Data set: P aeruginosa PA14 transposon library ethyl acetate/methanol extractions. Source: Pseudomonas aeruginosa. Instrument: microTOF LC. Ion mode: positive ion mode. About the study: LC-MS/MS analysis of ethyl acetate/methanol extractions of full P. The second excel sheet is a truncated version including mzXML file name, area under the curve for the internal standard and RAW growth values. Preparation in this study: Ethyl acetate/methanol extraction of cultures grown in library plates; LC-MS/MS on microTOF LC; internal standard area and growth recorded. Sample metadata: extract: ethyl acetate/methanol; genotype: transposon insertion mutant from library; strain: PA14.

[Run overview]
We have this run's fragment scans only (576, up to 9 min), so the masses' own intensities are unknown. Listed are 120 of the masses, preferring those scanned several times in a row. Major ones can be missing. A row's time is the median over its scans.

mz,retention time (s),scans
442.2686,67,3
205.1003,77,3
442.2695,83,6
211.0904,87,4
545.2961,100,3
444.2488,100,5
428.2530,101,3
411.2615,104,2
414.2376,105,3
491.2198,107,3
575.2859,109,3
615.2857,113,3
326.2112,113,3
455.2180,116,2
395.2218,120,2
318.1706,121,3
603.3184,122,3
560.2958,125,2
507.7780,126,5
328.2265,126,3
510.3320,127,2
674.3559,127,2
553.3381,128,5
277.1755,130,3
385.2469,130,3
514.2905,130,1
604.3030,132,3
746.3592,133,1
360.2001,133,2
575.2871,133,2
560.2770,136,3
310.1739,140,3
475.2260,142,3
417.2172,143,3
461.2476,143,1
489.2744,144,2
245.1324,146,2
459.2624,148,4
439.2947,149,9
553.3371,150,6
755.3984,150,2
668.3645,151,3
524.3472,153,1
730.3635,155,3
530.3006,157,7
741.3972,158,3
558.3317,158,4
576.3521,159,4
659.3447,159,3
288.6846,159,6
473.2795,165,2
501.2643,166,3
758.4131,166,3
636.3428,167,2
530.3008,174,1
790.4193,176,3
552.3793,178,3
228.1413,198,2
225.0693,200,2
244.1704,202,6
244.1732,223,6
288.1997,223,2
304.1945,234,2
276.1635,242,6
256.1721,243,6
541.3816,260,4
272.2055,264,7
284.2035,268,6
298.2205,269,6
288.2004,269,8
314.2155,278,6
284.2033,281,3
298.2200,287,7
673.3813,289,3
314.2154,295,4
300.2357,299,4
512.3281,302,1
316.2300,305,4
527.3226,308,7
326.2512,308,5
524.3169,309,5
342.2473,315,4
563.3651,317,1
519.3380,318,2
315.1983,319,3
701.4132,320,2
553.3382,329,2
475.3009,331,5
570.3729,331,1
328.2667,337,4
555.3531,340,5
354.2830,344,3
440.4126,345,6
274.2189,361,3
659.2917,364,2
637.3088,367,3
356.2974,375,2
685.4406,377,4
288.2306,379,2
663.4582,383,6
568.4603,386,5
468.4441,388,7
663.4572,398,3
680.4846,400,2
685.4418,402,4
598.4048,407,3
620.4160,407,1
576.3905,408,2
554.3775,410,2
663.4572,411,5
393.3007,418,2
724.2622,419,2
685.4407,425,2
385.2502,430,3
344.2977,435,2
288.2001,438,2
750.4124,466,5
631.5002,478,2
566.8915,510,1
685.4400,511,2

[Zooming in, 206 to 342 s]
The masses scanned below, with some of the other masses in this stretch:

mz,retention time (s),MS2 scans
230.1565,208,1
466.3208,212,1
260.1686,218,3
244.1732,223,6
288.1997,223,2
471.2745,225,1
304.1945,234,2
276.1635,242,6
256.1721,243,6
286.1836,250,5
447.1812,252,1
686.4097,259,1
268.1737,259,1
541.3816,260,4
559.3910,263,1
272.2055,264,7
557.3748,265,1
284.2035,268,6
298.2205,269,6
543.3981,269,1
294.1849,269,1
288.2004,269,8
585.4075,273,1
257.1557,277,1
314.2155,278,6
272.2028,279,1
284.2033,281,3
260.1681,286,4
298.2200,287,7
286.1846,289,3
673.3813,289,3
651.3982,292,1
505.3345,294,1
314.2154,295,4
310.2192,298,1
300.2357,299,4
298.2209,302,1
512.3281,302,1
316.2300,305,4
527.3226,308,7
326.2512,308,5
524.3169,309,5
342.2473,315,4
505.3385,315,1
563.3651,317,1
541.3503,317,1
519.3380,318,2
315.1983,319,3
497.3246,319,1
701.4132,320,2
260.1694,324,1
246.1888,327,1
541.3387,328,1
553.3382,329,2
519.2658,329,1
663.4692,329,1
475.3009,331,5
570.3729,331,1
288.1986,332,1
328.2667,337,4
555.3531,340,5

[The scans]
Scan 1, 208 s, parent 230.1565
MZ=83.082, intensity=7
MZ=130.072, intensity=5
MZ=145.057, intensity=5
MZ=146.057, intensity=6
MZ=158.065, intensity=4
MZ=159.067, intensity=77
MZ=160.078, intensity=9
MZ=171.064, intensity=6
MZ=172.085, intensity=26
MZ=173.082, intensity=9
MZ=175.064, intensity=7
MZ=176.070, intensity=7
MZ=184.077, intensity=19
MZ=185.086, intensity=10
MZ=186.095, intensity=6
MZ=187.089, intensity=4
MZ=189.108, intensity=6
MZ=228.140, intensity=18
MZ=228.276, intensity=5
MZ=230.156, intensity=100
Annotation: C15H20NO+; most likely C15H19NO as [M+H]+. No structure assigned. This scan alone may not settle the call.
Ranked candidates for C15H19NO [M+H]+:
11% 2-hexyl-1H-quinolin-4-one, CCCCCCc1cc(=O)c2ccccc2[nH]1 (in silico)
4% 2-(2,3-dimethylbutyl)quinoline-4-one, CC(C)C(C)Cc1cc(=O)c2ccccc2[nH]1
85% other

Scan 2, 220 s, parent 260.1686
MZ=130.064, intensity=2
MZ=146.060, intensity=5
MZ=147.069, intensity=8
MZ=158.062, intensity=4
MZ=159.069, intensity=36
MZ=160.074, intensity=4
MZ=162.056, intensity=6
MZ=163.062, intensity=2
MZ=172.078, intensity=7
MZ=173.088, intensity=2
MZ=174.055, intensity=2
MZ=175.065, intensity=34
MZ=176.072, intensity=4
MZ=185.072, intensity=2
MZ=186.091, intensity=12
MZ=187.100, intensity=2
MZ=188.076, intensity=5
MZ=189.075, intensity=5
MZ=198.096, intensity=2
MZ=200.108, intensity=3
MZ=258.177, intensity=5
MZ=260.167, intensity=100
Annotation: Likely calcium adduct ion: CaC15H26N+.

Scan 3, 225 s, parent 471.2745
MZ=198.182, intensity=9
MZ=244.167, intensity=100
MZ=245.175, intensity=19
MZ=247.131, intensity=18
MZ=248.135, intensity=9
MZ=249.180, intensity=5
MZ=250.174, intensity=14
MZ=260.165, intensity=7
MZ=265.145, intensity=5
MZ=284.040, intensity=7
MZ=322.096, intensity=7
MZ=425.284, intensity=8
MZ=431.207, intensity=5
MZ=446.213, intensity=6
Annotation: Ion formula probably C26H40NaO6+. This ion alone may not settle the call.
Peaks:
m/z 265.145 C15H21O4+
m/z 249.180 C14H26NaO2+
m/z 245.175 C13H25O4+

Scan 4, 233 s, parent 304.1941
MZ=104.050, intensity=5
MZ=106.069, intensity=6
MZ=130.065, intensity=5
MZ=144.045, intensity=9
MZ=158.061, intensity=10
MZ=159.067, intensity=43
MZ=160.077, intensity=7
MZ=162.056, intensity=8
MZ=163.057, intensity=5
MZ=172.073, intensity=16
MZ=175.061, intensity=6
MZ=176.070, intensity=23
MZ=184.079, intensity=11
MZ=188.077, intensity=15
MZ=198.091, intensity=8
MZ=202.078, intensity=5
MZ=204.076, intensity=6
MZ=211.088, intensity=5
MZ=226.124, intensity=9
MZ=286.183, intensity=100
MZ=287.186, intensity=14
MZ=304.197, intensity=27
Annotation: Ion formula probably C18H26NO3+. This scan alone may not settle the call.
Peaks:
m/z 286.183 C18H24NO2+ loss of H2O
m/z 226.124 C15H16NO+
m/z 176.070 C10H10NO2+
m/z 162.056 C9H8NO2+
m/z 160.077 C10H10NO+
m/z 158.061 C10H8NO+
m/z 144.045 C9H6NO+
m/z 130.065 C9H8N+
m/z 104.050 C7H6N+

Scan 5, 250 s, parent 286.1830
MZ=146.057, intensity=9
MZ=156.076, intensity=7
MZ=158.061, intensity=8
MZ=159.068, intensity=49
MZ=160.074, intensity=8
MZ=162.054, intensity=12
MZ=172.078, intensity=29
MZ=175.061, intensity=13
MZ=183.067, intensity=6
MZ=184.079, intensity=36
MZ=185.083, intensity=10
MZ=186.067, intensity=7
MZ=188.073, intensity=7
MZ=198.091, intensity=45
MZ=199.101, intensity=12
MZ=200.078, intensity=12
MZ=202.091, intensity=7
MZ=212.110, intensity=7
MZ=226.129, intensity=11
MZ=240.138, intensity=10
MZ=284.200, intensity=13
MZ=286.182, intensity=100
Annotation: [M+H]+ of C18H23NO2; best candidate, uncertain: 1-hydroxy-2-(non-1-en-1-yl)quinolin-4-one, CCCCCCCC=Cc1cc(=O)c2ccccc2n1O. Class: Quinolines and derivatives.
Ranked candidates for C18H23NO2 [M+H]+:
56% 1-hydroxy-2-(non-1-en-1-yl)quinolin-4-one, CCCCCCCC=Cc1cc(=O)c2ccccc2n1O
17% CCCCCC=CCc1c(C)c(O)c2ccccc2[n+]1[O-]
27% other
Peaks:
m/z 286.182 C18H24NO2+ precursor
m/z 240.138 C16H18NO+ loss of C2H6O
m/z 198.091 C13H12NO+ loss of C5H12O
m/z 172.078 C11H10NO+
m/z 162.054 C9H8NO2+
m/z 158.061 C10H8NO+

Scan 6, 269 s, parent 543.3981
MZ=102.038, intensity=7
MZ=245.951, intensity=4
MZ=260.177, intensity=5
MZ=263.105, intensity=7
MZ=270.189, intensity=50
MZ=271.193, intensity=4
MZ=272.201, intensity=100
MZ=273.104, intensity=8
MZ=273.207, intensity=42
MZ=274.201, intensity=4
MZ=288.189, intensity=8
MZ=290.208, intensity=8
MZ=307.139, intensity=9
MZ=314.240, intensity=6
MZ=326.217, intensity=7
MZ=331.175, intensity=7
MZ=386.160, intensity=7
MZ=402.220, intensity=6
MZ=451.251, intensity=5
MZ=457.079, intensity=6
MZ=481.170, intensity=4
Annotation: Ion formula probably C36H51N2O2+.
Peaks:
m/z 290.208 C18H28NO2+
m/z 273.104 C18H13N2O+
m/z 272.201 C18H26NO+
m/z 263.105 C18H15O2+

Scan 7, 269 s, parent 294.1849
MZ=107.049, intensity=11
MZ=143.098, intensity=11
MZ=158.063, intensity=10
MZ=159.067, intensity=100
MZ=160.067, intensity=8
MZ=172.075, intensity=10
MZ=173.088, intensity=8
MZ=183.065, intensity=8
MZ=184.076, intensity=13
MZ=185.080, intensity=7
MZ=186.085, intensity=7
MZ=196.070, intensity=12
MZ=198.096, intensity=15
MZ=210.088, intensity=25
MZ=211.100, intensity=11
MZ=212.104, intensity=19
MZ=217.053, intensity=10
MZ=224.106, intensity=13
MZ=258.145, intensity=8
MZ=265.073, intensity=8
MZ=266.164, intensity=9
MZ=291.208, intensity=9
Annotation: [M+Na]+ of C18H25NO; best candidate, uncertain: 2-Nonylquinolin-4(1h)-One, CCCCCCCCCc1cc(=O)c2ccccc2[nH]1. This scan alone may not settle the call.
Ranked candidates for C18H25NO [M+Na]+:
55% 2-Nonylquinolin-4(1h)-One, CCCCCCCCCc1cc(=O)c2ccccc2[nH]1
45% other
Peaks:
m/z 224.106 C13H15NNaO+ loss of C5H10
m/z 212.104 C12H15NNaO+ loss of C6H10
m/z 210.088 C12H13NNaO+ loss of C6H12
m/z 107.049 C7H7O+

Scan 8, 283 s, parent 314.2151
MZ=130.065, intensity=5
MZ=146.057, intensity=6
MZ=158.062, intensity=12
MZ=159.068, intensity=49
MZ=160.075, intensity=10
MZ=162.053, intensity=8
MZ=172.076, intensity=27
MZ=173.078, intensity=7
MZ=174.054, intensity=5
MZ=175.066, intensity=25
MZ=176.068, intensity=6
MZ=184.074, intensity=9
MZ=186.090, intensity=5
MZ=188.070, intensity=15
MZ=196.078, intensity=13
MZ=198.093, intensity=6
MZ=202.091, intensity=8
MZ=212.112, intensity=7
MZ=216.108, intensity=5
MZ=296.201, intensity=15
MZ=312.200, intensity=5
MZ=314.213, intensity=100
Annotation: C20H28NO2+; most likely C20H27NO2 as [M+H]+. No structure assigned.
Peaks:
m/z 314.213 C20H28NO2+ precursor
m/z 296.201 C20H26NO+ loss of H2O
m/z 198.093 C13H12NO+
m/z 188.070 C11H10NO2+
m/z 186.090 C12H12NO+
m/z 174.054 C10H8NO2+
m/z 172.076 C11H10NO+
m/z 160.075 C10H10NO+
m/z 130.065 C9H8N+

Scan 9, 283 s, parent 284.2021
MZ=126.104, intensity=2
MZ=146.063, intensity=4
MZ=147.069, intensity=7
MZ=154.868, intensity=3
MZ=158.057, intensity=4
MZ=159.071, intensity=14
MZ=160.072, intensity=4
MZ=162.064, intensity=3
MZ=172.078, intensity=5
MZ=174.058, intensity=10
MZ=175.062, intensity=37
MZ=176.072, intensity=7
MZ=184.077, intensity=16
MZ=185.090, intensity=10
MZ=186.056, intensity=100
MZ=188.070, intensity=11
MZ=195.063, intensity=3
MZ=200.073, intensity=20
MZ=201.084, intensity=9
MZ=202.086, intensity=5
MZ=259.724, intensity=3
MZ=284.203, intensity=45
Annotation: Ion formula probably C19H26NO+. This scan alone may not settle the call. Some main peaks are unassigned, so the spectrum may be mixed.

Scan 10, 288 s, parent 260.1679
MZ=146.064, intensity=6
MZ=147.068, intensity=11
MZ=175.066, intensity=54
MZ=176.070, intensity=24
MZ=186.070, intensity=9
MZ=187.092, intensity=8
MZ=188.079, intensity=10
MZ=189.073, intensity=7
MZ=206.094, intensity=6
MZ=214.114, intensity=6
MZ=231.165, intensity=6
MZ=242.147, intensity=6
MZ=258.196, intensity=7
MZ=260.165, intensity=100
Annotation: Ion formula probably C16H22NO2+. This scan alone may not settle the call.

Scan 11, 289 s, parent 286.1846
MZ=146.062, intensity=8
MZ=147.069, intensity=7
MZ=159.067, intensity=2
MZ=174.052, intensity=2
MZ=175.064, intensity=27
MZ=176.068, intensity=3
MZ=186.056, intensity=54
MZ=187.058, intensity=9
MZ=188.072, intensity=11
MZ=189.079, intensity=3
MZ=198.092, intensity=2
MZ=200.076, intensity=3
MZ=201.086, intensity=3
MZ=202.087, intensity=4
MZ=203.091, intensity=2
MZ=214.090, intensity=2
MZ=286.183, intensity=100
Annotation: Likely calcium adduct ion: CaC15H29NNa+.

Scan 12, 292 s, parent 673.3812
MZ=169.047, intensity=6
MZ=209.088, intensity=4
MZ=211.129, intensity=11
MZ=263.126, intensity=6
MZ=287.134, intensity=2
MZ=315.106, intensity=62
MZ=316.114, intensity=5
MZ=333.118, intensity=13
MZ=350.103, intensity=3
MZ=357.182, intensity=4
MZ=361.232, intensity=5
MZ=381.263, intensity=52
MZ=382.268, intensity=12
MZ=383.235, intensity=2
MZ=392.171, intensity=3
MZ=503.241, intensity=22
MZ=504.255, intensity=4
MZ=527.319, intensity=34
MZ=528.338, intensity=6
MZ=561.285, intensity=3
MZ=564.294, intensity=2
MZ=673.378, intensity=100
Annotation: [M+Na]+ of C32H58O13; a weak lead is Rha-Rha-C10-C10, CCCCCCCC(CC(=O)O)OC(=O)CC(CCCCCCC)OC1OC(C)C(O)C(O)C1OC1OC(C)C(O)C(O)C1O or something close to it.
Peaks:
m/z 673.378 C32H58NaO13+ precursor
m/z 527.319 C26H48NaO9+
m/z 503.241 C22H40NaO11+
m/z 361.232 C20H34NaO4+
m/z 211.129 C10H20NaO3+
m/z 169.047 C6H10NaO4+

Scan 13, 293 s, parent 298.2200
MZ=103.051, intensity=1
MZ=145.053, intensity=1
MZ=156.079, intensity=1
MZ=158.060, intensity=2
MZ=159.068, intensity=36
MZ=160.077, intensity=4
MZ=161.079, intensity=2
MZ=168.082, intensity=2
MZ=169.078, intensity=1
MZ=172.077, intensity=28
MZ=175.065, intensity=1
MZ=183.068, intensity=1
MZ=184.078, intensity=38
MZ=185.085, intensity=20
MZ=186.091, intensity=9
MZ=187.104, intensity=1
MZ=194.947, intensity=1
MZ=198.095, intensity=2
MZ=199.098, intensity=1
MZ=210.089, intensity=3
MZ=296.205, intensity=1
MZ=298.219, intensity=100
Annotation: [M+H]+ of C20H27NO; a weak lead is CCCCCCCCC=CCc1cc(=O)c2ccccc2[nH]1 or something close to it.
Peaks:
m/z 298.219 C20H28NO+ precursor
m/z 184.078 C12H10NO+
m/z 172.077 C11H10NO+
m/z 168.082 C12H10N+
m/z 160.077 C10H10NO+
m/z 158.060 C10H8NO+

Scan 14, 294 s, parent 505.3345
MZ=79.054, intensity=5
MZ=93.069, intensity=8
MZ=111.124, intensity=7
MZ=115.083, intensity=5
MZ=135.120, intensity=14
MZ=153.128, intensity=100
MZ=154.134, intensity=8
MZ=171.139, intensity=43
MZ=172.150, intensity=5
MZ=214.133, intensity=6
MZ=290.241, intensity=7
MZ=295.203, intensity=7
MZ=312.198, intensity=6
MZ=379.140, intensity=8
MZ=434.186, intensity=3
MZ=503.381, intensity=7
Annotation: [M+H]+ of C26H48O9; a weak lead is Rha-C10-C10, CCCCCCCC(CC(=O)O)OC(=O)CC(CCCCCCC)OC1OC(C)C(O)C(O)C1O or something close to it. Class: Fatty Acyls.
Peaks:
m/z 171.139 C10H19O2+
m/z 153.128 C10H17O+
m/z 93.069 C7H9+
m/z 79.054 C6H7+

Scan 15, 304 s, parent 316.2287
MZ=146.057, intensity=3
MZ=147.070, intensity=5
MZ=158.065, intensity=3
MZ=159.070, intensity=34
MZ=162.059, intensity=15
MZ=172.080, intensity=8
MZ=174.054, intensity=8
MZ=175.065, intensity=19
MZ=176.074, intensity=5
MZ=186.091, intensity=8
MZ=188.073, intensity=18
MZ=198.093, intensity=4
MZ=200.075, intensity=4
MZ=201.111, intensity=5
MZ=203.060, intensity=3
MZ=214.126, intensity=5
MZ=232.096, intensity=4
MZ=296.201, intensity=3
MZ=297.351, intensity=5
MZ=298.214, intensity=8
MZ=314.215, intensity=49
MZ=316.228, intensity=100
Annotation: C20H30NO2+; most likely C20H29NO2 as [M+H]+. No structure assigned.

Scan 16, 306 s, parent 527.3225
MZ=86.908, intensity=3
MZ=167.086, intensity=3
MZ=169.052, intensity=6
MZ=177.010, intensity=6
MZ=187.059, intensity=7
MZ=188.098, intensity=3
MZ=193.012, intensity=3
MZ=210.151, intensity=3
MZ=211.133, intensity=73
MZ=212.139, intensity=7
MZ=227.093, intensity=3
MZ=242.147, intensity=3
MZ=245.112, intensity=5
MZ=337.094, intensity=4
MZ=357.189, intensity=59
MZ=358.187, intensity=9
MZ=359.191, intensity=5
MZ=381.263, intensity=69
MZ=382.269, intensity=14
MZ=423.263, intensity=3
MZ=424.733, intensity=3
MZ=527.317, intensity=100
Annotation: Likely Rha-C10-C10, CCCCCCCC(CC(=O)O)OC(=O)CC(CCCCCCC)OC1OC(C)C(O)C(O)C1O or a close isomer (C26H48O9, [M+Na]+). Class: Fatty Acyls.
Peaks:
m/z 527.317 C26H48NaO9+ precursor
m/z 423.263 C20H39O9+
m/z 211.133 C12H19O3+

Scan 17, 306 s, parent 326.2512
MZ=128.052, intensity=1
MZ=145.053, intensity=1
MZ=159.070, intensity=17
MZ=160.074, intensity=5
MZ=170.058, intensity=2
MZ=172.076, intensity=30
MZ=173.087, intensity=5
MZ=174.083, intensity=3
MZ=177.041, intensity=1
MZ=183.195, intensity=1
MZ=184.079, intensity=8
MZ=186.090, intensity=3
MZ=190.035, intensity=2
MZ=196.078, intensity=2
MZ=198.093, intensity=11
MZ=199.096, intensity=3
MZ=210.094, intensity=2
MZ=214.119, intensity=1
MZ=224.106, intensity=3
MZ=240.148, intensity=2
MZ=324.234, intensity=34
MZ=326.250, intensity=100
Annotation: C22H32NO+; most likely C22H31NO as [M+H]+. No structure assigned.

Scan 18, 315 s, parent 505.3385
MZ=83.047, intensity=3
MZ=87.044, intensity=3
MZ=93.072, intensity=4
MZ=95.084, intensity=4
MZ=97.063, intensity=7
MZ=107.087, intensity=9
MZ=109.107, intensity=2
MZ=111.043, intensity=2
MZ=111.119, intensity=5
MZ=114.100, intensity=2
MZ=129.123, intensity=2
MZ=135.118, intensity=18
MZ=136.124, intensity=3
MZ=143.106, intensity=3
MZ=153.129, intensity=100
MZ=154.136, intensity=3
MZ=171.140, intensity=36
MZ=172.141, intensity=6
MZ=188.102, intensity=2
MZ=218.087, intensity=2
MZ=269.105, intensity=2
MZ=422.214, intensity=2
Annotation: Likely Rha-C10-C10, CCCCCCCC(CC(=O)O)OC(=O)CC(CCCCCCC)OC1OC(C)C(O)C(O)C1O or a close isomer (C26H48O9, [M+H]+).
Peaks:
m/z 153.129 C10H17O+
m/z 135.118 C10H15+
m/z 107.087 C8H11+
m/z 97.063 C6H9O+
m/z 95.084 C7H11+

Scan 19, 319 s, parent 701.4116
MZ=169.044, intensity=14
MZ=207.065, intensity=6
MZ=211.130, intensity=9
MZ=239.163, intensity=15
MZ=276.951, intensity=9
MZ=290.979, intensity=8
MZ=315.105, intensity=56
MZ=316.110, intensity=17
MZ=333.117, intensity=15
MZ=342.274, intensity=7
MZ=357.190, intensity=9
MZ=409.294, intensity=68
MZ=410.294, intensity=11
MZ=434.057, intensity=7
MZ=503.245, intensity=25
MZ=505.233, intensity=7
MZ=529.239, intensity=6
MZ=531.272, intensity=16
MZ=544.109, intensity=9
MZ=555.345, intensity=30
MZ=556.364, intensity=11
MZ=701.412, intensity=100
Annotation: [M+Na]+ of C34H62O13; a weak lead is CCCCCCCCCC(CC(=O)O)OC(=O)CC(CCCCCCC)OC1OC(C)C(O)C(O)C1OC1OC(C)C(O)C(O)C1O or something close to it.
Ranked candidates for C34H62O13 [M+Na]+:
38% CCCCCCCCCC(CC(=O)O)OC(=O)CC(CCCCCCC)OC1OC(C)C(O)C(O)C1OC1OC(C)C(O)C(O)C1O
62% other
Peaks:
m/z 701.412 C34H62NaO13+ precursor
m/z 555.345 C28H52NaO9+
m/z 531.272 C24H44NaO11+
m/z 505.233 C23H37O12+
m/z 211.130 C10H20NaO3+

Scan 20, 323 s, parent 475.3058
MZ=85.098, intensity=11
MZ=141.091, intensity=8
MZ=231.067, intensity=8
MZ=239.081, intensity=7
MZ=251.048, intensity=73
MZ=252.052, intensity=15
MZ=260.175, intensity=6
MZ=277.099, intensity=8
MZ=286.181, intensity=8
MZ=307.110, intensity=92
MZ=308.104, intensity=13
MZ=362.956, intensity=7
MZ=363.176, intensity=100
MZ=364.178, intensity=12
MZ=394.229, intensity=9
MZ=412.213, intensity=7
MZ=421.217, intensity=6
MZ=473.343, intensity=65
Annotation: C28H44O4P+; most likely C28H43O4P as [M+H]+. No structure assigned.

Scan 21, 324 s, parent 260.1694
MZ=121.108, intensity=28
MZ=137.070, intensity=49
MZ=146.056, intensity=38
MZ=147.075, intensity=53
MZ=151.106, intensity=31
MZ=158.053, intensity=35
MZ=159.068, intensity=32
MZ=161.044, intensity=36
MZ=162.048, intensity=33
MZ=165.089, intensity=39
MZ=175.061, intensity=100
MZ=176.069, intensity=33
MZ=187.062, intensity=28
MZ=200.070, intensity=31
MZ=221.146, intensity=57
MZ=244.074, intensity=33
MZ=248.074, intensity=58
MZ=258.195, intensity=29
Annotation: Likely calcium adduct ion: CaC15H26N+. This scan alone may not settle the call.

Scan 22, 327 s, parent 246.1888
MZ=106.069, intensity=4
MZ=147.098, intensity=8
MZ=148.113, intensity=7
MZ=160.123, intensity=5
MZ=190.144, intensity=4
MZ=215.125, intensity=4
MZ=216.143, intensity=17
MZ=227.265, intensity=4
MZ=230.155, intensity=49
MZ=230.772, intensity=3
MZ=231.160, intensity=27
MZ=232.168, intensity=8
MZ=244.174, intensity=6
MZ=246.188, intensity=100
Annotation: Ion formula probably C16H24NO+.
Peaks:
m/z 232.168 C15H22NO+ loss of CH2
m/z 230.155 C15H20NO+ loss of CH4
m/z 148.113 C10H14N+ loss of C6H10O

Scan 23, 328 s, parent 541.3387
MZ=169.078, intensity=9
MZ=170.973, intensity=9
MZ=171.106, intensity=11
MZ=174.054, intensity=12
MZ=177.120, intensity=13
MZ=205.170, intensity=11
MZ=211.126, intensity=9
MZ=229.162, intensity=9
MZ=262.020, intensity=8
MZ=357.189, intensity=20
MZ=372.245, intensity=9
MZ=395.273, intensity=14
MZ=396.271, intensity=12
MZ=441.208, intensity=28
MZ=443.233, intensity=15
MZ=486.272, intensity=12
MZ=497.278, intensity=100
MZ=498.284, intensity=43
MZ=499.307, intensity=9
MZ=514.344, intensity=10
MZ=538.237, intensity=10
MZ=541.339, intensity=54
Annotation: The ion is C27H50NaO9+. This scan alone may not settle the call.

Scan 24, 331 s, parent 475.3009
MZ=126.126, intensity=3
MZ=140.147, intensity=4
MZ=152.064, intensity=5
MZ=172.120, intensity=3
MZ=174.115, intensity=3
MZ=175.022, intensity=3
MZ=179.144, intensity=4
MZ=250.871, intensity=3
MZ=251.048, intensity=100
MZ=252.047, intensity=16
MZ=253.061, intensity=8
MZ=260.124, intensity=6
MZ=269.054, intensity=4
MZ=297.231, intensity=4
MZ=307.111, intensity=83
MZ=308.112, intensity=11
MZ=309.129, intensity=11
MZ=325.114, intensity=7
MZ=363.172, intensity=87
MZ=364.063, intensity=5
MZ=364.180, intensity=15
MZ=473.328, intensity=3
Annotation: C28H44O4P+; most likely C28H43O4P as [M+H]+. No structure assigned.
Peaks:
m/z 363.172 C20H28O4P+
m/z 307.111 C16H20O4P+
m/z 253.061 C12H14O4P+

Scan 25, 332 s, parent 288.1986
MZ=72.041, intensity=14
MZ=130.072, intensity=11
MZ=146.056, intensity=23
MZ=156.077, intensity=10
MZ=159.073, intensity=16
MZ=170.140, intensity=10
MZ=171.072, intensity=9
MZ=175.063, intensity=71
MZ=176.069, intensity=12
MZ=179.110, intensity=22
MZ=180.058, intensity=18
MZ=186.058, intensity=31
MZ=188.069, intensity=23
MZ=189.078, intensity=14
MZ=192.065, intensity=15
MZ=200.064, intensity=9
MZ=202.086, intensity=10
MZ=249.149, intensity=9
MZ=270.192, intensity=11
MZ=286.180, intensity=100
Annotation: Likely calcium adduct ion: CaC17H30N+.

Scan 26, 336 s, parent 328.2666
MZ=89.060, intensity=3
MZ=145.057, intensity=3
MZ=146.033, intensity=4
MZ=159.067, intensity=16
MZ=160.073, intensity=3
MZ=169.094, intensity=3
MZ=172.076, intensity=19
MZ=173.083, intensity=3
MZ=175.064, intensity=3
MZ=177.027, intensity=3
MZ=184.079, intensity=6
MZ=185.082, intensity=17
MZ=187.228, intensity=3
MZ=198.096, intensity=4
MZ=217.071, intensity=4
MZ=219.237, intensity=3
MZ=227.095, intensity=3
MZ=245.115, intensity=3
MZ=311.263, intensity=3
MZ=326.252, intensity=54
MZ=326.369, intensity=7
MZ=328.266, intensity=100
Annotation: The ion is C22H34NO+.

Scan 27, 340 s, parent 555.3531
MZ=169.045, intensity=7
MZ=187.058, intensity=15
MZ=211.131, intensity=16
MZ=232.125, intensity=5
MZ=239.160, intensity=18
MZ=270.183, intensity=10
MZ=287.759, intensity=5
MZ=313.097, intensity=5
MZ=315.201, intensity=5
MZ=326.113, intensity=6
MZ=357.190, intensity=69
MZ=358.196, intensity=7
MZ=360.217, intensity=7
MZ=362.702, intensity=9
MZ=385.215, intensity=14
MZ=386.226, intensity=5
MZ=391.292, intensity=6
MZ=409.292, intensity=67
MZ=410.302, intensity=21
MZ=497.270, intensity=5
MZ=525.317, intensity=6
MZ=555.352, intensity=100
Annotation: [M+Na]+ of C28H52O9; a weak lead is CCCCCCCCCC(CC(=O)O)OC(=O)CC(CCCCCCC)OC1OC(C)C(O)C(O)C1O or something close to it. Class: Fatty Acyls.
Ranked candidates for C28H52O9 [M+Na]+:
41% CCCCCCCCCC(CC(=O)O)OC(=O)CC(CCCCCCC)OC1OC(C)C(O)C(O)C1O
14% CCCCCCCCCC(CC(=O)OC(CCCCCCC)CC(=O)O)OC1OC(C)C(O)C(O)C1O
45% other
Peaks:
m/z 555.352 C28H52NaO9+ precursor
m/z 497.270 C24H42NaO9+ loss of C4H10
m/z 409.292 C22H42NaO5+
m/z 385.215 C18H34NaO7+
m/z 239.160 C12H24NaO3+

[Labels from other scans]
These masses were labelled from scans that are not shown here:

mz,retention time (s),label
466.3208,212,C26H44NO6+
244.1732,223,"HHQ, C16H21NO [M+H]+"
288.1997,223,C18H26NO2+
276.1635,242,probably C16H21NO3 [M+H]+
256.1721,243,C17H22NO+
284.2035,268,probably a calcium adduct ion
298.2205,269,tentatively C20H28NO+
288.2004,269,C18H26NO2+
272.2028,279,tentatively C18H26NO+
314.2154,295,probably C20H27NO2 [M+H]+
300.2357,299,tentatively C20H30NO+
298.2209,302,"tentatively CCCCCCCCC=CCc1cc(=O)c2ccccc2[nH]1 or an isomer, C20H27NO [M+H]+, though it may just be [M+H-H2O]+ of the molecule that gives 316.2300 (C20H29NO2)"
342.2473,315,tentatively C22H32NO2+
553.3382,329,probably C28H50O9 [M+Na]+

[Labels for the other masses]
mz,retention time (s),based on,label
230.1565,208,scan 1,probably C15H19NO [M+H]+
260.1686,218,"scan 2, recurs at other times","probably a calcium adduct ion (perhaps background, or a peak's tail)"
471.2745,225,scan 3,tentatively C26H40NaO6+
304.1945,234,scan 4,tentatively C18H26NO3+
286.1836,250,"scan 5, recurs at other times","tentatively 1-hydroxy-2-(non-1-en-1-yl)quinolin-4-one, C18H23NO2 [M+H]+ (perhaps background, or a peak's tail)"
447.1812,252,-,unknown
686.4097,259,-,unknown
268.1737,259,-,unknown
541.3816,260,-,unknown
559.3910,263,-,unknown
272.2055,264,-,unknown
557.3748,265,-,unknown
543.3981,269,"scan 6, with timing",probably [2M+H]+ of the molecule that gives 294.1849 (tentatively 2-Nonylquinolin-4(1h)-One)
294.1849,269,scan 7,"tentatively 2-Nonylquinolin-4(1h)-One, C18H25NO [M+Na]+"
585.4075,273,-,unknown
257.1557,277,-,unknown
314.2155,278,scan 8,probably C20H27NO2 [M+H]+
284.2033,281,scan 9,tentatively C19H26NO+ (the spectrum may be mixed)
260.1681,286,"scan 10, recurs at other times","tentatively C16H22NO2+ (perhaps background, or a peak's tail)"
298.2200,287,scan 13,"tentatively CCCCCCCCC=CCc1cc(=O)c2ccccc2[nH]1 or an isomer, C20H27NO [M+H]+"
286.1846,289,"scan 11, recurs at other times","probably a calcium adduct ion (perhaps background, or a peak's tail)"
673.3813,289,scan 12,"tentatively Rha-Rha-C10-C10 or an isomer, C32H58O13 [M+Na]+"
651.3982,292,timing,probably [M+H]+ of the molecule that gives 673.3813 (tentatively Rha-Rha-C10-C10 or an isomer)
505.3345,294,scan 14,"tentatively Rha-C10-C10 or an isomer, C26H48O9 [M+H]+"
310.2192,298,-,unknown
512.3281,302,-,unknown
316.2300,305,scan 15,probably C20H29NO2 [M+H]+
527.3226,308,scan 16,"likely Rha-C10-C10 or an isomer, C26H48O9 [M+Na]+"
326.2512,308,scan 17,probably C22H31NO [M+H]+
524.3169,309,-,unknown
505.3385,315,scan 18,"likely Rha-C10-C10 or an isomer, C26H48O9 [M+H]+"
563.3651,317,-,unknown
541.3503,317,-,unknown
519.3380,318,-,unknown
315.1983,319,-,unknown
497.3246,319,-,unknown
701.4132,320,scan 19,"tentatively CCCCCCCCCC(CC(=O)O)OC(=O)CC(CCCCCCC)OC1OC(C)C(O)C(O)C1OC1OC(C)C(O)C(O)C1O or an isomer, C34H62O13 [M+Na]+"
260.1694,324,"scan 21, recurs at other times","probably a calcium adduct ion (perhaps background, or a peak's tail)"
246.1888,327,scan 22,tentatively C16H24NO+
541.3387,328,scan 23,probably C27H50NaO9+
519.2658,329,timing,probably [M+2Na-H]+ of the molecule that gives 475.3009 (C28H43O4P)
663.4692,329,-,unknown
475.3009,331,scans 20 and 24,probably C28H43O4P [M+H]+
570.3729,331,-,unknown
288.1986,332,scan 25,probably a calcium adduct ion
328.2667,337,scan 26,probably C22H34NO+
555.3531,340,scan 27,"tentatively CCCCCCCCCC(CC(=O)O)OC(=O)CC(CCCCCCC)OC1OC(C)C(O)C(O)C1O or an isomer, C28H52O9 [M+Na]+"

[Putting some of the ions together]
- At 269 s, 2 masses probably come from one molecule, tentatively 2-Nonylquinolin-4(1h)-One (C18H25NO): 294.1849 [M+Na]+ and 543.3981 [2M+H]+.
- At 289 s, 2 masses probably come from one molecule, tentatively Rha-Rha-C10-C10 or an isomer (C32H58O13): 673.3813 [M+Na]+ and 651.3982 [M+H]+.
- At 331 s, 2 masses probably come from one molecule, C28H43O4P: 475.3009 [M+H]+ and 519.2658 [M+2Na-H]+.